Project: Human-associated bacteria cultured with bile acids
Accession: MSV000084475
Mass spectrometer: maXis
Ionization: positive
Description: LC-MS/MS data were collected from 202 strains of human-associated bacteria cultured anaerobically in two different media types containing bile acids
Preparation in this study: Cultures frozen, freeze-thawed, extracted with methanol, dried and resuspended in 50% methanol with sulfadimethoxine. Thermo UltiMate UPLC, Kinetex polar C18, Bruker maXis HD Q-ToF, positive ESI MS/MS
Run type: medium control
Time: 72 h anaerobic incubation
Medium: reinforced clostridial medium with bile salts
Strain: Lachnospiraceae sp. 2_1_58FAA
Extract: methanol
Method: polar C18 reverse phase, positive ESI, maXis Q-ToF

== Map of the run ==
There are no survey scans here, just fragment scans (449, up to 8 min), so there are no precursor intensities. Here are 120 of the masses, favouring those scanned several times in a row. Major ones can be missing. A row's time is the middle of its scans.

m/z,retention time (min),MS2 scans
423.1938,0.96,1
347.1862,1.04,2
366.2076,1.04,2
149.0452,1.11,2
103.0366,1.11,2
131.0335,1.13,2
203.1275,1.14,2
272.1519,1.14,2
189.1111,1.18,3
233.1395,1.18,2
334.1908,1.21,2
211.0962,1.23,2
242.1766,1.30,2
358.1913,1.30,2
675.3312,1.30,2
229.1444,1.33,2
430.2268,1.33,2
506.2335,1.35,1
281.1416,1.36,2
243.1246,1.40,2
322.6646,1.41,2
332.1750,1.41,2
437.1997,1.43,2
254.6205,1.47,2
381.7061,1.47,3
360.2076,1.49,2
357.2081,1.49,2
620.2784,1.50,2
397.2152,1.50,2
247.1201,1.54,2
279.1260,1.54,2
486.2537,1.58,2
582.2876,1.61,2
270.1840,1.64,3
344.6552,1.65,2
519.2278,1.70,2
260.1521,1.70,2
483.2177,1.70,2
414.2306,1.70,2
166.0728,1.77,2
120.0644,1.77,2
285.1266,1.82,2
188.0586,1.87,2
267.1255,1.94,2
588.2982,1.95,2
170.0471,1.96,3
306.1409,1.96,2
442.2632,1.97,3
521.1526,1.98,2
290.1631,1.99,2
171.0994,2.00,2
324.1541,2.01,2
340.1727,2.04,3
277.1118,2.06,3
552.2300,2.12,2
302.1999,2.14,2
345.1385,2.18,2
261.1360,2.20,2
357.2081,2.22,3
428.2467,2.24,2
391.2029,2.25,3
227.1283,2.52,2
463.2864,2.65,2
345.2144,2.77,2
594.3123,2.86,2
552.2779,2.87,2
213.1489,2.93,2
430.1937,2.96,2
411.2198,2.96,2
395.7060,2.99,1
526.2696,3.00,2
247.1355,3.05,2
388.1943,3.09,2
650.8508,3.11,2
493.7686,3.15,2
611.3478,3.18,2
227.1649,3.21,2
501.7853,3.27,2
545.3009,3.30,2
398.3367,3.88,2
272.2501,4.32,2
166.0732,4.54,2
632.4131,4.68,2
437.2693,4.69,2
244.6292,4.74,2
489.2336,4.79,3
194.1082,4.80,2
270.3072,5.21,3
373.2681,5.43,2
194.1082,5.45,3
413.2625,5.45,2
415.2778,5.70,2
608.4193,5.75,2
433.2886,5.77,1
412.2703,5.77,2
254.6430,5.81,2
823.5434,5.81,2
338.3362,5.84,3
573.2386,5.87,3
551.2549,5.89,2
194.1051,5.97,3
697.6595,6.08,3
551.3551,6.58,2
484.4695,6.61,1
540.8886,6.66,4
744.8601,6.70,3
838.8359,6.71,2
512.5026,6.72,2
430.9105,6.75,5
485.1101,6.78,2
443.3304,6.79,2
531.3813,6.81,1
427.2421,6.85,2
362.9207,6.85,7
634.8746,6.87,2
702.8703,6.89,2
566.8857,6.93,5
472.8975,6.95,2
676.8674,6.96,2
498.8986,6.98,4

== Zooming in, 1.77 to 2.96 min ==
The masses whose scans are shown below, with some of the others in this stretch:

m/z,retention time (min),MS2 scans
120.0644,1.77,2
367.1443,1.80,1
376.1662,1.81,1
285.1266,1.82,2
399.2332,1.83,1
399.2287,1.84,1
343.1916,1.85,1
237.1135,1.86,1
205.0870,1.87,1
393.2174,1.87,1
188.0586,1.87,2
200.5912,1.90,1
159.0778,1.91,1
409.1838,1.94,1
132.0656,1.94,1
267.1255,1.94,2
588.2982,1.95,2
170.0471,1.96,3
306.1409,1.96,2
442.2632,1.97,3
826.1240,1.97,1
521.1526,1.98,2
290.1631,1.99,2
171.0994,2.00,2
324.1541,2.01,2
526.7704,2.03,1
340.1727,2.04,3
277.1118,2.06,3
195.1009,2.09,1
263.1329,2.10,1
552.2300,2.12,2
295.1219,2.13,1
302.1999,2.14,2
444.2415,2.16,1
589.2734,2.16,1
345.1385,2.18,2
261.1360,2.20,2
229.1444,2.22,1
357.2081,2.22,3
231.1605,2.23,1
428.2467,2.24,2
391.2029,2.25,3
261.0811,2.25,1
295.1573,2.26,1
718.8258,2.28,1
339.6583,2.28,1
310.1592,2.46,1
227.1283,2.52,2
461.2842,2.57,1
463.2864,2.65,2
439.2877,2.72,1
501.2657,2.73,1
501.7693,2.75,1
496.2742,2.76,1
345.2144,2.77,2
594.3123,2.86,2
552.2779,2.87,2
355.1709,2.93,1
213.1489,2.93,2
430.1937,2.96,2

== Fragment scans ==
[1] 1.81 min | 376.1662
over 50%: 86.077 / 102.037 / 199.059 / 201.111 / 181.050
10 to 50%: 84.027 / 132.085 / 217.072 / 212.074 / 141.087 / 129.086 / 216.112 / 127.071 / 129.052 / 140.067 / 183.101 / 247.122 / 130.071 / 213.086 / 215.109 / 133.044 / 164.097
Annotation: Tentative composition C19H23FN3O4+. A better scan would help confirm this.

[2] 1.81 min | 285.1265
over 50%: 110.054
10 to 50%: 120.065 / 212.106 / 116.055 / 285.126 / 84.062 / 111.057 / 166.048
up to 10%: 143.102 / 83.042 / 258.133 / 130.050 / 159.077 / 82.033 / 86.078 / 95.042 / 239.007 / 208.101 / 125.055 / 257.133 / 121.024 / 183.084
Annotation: Small ions: 130.050 C5H8NO3+, 120.065 C4H10NO3+. Formula: undetermined. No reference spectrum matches.

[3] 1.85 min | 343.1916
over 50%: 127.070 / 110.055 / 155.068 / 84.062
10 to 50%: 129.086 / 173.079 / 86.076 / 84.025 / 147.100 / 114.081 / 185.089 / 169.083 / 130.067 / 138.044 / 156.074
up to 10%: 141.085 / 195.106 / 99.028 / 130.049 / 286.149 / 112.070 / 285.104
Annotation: Small ions: 130.049 C5H8NO3+. Formula: undetermined. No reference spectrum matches.

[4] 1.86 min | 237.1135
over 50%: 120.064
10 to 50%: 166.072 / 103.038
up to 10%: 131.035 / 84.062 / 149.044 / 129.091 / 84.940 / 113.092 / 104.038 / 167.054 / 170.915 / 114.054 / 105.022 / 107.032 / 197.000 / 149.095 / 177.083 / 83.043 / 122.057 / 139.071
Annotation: Small ions: 129.091 C7H13O2+, 103.038 C4H7O3+. Formula: undetermined. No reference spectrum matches.

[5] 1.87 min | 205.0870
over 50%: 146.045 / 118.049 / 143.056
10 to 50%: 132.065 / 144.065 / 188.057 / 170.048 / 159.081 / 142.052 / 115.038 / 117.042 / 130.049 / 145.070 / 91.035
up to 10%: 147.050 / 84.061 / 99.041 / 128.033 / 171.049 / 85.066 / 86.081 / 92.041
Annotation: Neutral losses: CH2O2 to 159.081. Small ions: 85.066 C5H9O+. Formula: undetermined. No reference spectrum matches.

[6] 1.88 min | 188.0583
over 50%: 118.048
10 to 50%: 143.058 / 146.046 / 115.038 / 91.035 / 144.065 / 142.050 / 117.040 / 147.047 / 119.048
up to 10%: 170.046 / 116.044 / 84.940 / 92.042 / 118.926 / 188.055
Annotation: Formula: undetermined. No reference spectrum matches.

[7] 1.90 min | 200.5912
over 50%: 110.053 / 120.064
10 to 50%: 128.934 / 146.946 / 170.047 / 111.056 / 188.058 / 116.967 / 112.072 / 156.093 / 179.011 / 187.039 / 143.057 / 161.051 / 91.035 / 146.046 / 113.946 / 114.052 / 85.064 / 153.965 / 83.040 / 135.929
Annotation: Formula: undetermined. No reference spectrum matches.

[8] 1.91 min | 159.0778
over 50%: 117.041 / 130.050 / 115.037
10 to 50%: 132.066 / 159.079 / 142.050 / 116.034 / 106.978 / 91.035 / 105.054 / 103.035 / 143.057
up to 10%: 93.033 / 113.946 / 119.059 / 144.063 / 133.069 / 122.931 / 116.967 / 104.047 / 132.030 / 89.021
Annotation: Neutral losses: HCN to 132.066. Small ions: 142.050 C6H8NO3+, 132.066 C5H10NO3+, 130.050 C5H8NO3+, 116.034 C4H6NO3+. Formula: undetermined. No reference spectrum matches.

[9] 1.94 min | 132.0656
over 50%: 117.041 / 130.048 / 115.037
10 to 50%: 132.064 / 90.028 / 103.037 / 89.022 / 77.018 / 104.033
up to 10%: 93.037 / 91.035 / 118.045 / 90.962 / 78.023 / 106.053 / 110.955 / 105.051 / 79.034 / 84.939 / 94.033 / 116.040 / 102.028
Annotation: Neutral losses: C2H4 to 104.033. Small ions: 104.033 C3H6NO3+, 89.022 C3H5O3+. Formula: undetermined. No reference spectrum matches.

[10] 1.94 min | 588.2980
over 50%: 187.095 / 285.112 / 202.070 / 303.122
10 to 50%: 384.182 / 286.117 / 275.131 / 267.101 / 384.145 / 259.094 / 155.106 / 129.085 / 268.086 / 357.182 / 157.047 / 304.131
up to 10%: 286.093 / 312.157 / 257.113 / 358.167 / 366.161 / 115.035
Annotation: C24H42N7O10+; most likely C24H41N7O10 as [M+H]+. No structure assigned. Estimated probability 0.88. Class: Carboxylic acids and derivatives. A better scan would help confirm this.
Peak assignments: m/z 155.106 C9H15O2+; m/z 202.070 C8H12NO5+; m/z 267.101 C17H15O3+; m/z 268.086 C18H10N3+; m/z 358.167 C9H24N7O8+; m/z 366.161 C12H24N5O8+

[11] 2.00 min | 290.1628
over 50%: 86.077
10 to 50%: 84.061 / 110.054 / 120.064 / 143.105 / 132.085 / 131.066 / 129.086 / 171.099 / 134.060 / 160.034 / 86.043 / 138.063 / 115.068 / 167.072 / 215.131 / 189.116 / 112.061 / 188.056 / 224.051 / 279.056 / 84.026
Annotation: Neutral losses: C2H5NO2 to 215.131. Formula: undetermined. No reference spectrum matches.

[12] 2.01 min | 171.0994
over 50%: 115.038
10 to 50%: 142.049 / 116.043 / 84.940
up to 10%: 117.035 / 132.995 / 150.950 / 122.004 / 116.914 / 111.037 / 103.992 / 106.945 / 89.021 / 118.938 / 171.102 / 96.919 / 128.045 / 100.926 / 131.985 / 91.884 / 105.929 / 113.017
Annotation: Tentative composition C7H16NaO3+. A better scan would help confirm this. Much of the strong signal is not assigned to this ion.

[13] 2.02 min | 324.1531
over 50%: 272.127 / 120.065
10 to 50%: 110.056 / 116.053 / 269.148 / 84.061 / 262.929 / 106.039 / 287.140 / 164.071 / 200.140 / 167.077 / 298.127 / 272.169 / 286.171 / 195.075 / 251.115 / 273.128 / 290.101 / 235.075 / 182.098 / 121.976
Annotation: Small ions: 120.065 C4H10NO3+, 106.039 C5H4N3+. Formula: undetermined. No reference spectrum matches.

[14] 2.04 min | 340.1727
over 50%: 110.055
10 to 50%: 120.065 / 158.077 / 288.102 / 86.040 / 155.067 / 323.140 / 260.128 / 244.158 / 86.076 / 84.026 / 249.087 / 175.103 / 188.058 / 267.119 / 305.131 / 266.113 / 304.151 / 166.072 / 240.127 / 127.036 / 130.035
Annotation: Neutral losses: 2 H2O to 304.151. Small ions: 120.065 C4H10NO3+. Formula: undetermined. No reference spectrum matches.

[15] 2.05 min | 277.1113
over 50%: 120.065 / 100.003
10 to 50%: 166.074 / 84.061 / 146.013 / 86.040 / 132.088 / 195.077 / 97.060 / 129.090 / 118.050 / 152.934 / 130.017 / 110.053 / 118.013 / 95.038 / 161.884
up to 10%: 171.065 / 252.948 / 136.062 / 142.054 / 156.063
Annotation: Small ions: 120.065 C4H10NO3+, 118.050 C4H8NO3+. Formula: undetermined. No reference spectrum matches.

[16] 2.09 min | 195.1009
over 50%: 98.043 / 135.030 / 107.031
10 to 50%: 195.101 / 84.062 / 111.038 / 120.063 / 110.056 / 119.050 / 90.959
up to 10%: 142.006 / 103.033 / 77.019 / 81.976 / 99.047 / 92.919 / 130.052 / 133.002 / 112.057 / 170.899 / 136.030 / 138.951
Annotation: Tentative composition C11H15O3+. A better scan would help confirm this. Much of the strong signal is not assigned to this ion.

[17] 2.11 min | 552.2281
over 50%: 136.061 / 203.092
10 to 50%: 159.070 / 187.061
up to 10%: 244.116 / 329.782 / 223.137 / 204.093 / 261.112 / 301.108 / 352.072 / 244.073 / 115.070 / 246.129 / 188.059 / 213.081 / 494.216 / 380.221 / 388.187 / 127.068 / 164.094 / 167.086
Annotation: C24H34N5O10+; most likely C24H33N5O10 as [M+H]+. No structure assigned. Estimated probability 0.84. Class: Polypeptides. A better scan would help confirm this.
Candidates for C24H33N5O10 [M+H]+, with the chance of each: CC(NC(=O)C(N)CC(=O)O)C(=O)NC(Cc1ccc(O)cc1)C(=O)N1CCCC1C(=O)NC(CO)C(=O)O: 0.44; not listed: 0.56
Peak assignments: m/z 167.086 C13H11+; m/z 244.073 C12H10N3O3+; m/z 246.129 C18H16N+; m/z 352.072 C9H14N5O10+; m/z 388.187 C20H26N3O5+; m/z 494.216 C23H32N3O9+ (loss of CH2N2O)

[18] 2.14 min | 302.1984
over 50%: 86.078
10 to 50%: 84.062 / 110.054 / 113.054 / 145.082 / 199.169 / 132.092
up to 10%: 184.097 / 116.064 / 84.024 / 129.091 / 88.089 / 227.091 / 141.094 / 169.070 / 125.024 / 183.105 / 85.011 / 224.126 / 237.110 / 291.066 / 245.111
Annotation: Formula: undetermined. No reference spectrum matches.

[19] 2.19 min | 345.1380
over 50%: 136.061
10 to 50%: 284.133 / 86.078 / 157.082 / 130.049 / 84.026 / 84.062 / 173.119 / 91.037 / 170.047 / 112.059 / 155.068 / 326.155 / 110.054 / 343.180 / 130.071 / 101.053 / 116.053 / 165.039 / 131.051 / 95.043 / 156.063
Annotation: Small ions: 130.049 C5H8NO3+. Formula: undetermined. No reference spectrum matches.

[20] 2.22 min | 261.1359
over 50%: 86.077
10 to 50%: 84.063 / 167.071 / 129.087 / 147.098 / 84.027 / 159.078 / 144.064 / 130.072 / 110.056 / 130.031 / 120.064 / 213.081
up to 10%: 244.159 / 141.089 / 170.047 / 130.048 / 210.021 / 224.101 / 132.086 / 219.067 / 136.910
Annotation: Formula: undetermined. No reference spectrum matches.

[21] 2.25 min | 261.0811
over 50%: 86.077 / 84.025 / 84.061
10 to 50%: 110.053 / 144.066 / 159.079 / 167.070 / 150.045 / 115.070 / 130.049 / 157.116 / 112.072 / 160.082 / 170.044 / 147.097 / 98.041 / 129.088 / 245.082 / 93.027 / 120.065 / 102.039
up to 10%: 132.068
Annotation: Small ions: 120.065 C4H10NO3+. Formula: undetermined. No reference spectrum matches.

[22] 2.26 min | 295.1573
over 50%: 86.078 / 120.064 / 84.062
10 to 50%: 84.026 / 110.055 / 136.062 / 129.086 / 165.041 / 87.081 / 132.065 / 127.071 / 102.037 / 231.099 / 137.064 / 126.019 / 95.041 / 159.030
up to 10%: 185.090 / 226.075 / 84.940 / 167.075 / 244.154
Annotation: Formula: undetermined. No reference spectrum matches.

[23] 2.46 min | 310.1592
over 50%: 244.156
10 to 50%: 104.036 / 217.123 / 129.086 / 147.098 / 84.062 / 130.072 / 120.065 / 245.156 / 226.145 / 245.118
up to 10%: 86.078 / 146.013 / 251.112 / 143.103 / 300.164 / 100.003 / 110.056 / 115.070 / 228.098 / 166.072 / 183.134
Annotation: Small ions: 120.065 C4H10NO3+, 100.003 C3H2NO3+. Formula: undetermined. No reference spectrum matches.

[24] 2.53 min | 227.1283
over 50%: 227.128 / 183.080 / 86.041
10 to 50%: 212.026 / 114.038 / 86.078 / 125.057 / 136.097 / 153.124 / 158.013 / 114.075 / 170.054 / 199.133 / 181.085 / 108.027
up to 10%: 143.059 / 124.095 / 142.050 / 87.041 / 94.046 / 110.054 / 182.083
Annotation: Neutral losses: CO to 199.133. Formula: undetermined. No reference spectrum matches.

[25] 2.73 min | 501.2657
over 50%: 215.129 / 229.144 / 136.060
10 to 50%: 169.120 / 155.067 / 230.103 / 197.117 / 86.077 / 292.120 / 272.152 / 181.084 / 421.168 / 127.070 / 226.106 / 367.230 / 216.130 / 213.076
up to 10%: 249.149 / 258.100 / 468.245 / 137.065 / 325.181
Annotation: Formula: undetermined. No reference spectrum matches.

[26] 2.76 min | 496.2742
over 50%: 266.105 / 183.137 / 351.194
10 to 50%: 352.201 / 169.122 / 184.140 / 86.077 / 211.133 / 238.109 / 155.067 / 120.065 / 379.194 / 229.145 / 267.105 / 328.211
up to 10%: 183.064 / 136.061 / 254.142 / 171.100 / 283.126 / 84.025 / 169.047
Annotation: Tentative composition C23H38N5O7+. A better scan would help confirm this. Estimated probability 0.61.
Peak assignments: m/z 120.065 C4H10NO3+; m/z 136.061 C4H10NO4+; m/z 155.067 C3H11N2O5+; m/z 169.122 C10H17O2+; m/z 211.133 C12H19O3+; m/z 229.145 C13H17N4+; m/z 283.126 C8H19N4O7+; m/z 328.211 C17H30NO5+; m/z 351.194 C21H25N3O2+•; m/z 352.201 C21H26N3O2+

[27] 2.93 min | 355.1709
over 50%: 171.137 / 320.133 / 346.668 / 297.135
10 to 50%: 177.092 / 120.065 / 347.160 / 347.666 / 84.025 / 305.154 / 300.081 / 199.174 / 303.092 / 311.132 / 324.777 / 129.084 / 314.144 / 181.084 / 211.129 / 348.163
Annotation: Neutral losses: H2O + NH3 to 320.133. Small ions: 120.065 C4H10NO3+. Formula: undetermined. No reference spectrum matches.

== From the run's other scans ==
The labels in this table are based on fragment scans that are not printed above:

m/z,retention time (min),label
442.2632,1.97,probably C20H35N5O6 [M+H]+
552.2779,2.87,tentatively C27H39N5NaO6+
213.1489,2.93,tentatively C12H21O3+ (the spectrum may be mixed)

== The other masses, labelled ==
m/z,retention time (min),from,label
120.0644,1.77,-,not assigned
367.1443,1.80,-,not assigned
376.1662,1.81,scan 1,tentatively C19H23FN3O4+
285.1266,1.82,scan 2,not assigned
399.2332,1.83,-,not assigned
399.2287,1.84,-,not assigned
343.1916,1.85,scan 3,not assigned
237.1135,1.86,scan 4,not assigned
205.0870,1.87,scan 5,not assigned
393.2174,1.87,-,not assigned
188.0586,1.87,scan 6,not assigned
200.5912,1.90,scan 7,not assigned
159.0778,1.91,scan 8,not assigned
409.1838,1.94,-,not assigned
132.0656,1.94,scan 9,not assigned
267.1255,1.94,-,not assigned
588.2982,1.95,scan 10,probably C24H41N7O10 [M+H]+
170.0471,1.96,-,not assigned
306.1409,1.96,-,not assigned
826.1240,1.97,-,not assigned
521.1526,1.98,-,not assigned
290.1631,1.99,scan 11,not assigned
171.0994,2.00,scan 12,tentatively C7H16NaO3+ (the spectrum may be mixed)
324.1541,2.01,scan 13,not assigned
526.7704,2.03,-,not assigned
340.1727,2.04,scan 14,not assigned
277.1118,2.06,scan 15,not assigned
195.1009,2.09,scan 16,tentatively C11H15O3+ (the spectrum may be mixed)
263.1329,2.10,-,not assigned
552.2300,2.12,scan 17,probably C24H33N5O10 [M+H]+
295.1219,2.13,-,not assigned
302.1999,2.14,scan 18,not assigned
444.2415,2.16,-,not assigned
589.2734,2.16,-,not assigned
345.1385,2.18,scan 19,not assigned
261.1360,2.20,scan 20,not assigned
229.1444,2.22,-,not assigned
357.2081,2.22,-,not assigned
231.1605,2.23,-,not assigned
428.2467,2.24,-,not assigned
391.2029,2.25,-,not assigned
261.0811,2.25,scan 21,not assigned
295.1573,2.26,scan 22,not assigned
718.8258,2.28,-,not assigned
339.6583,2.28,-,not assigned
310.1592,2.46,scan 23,not assigned
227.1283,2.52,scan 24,not assigned
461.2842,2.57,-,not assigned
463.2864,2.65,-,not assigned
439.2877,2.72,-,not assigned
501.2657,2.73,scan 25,not assigned
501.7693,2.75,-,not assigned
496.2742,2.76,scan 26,tentatively C23H38N5O7+
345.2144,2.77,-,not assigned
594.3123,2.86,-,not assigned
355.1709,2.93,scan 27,not assigned
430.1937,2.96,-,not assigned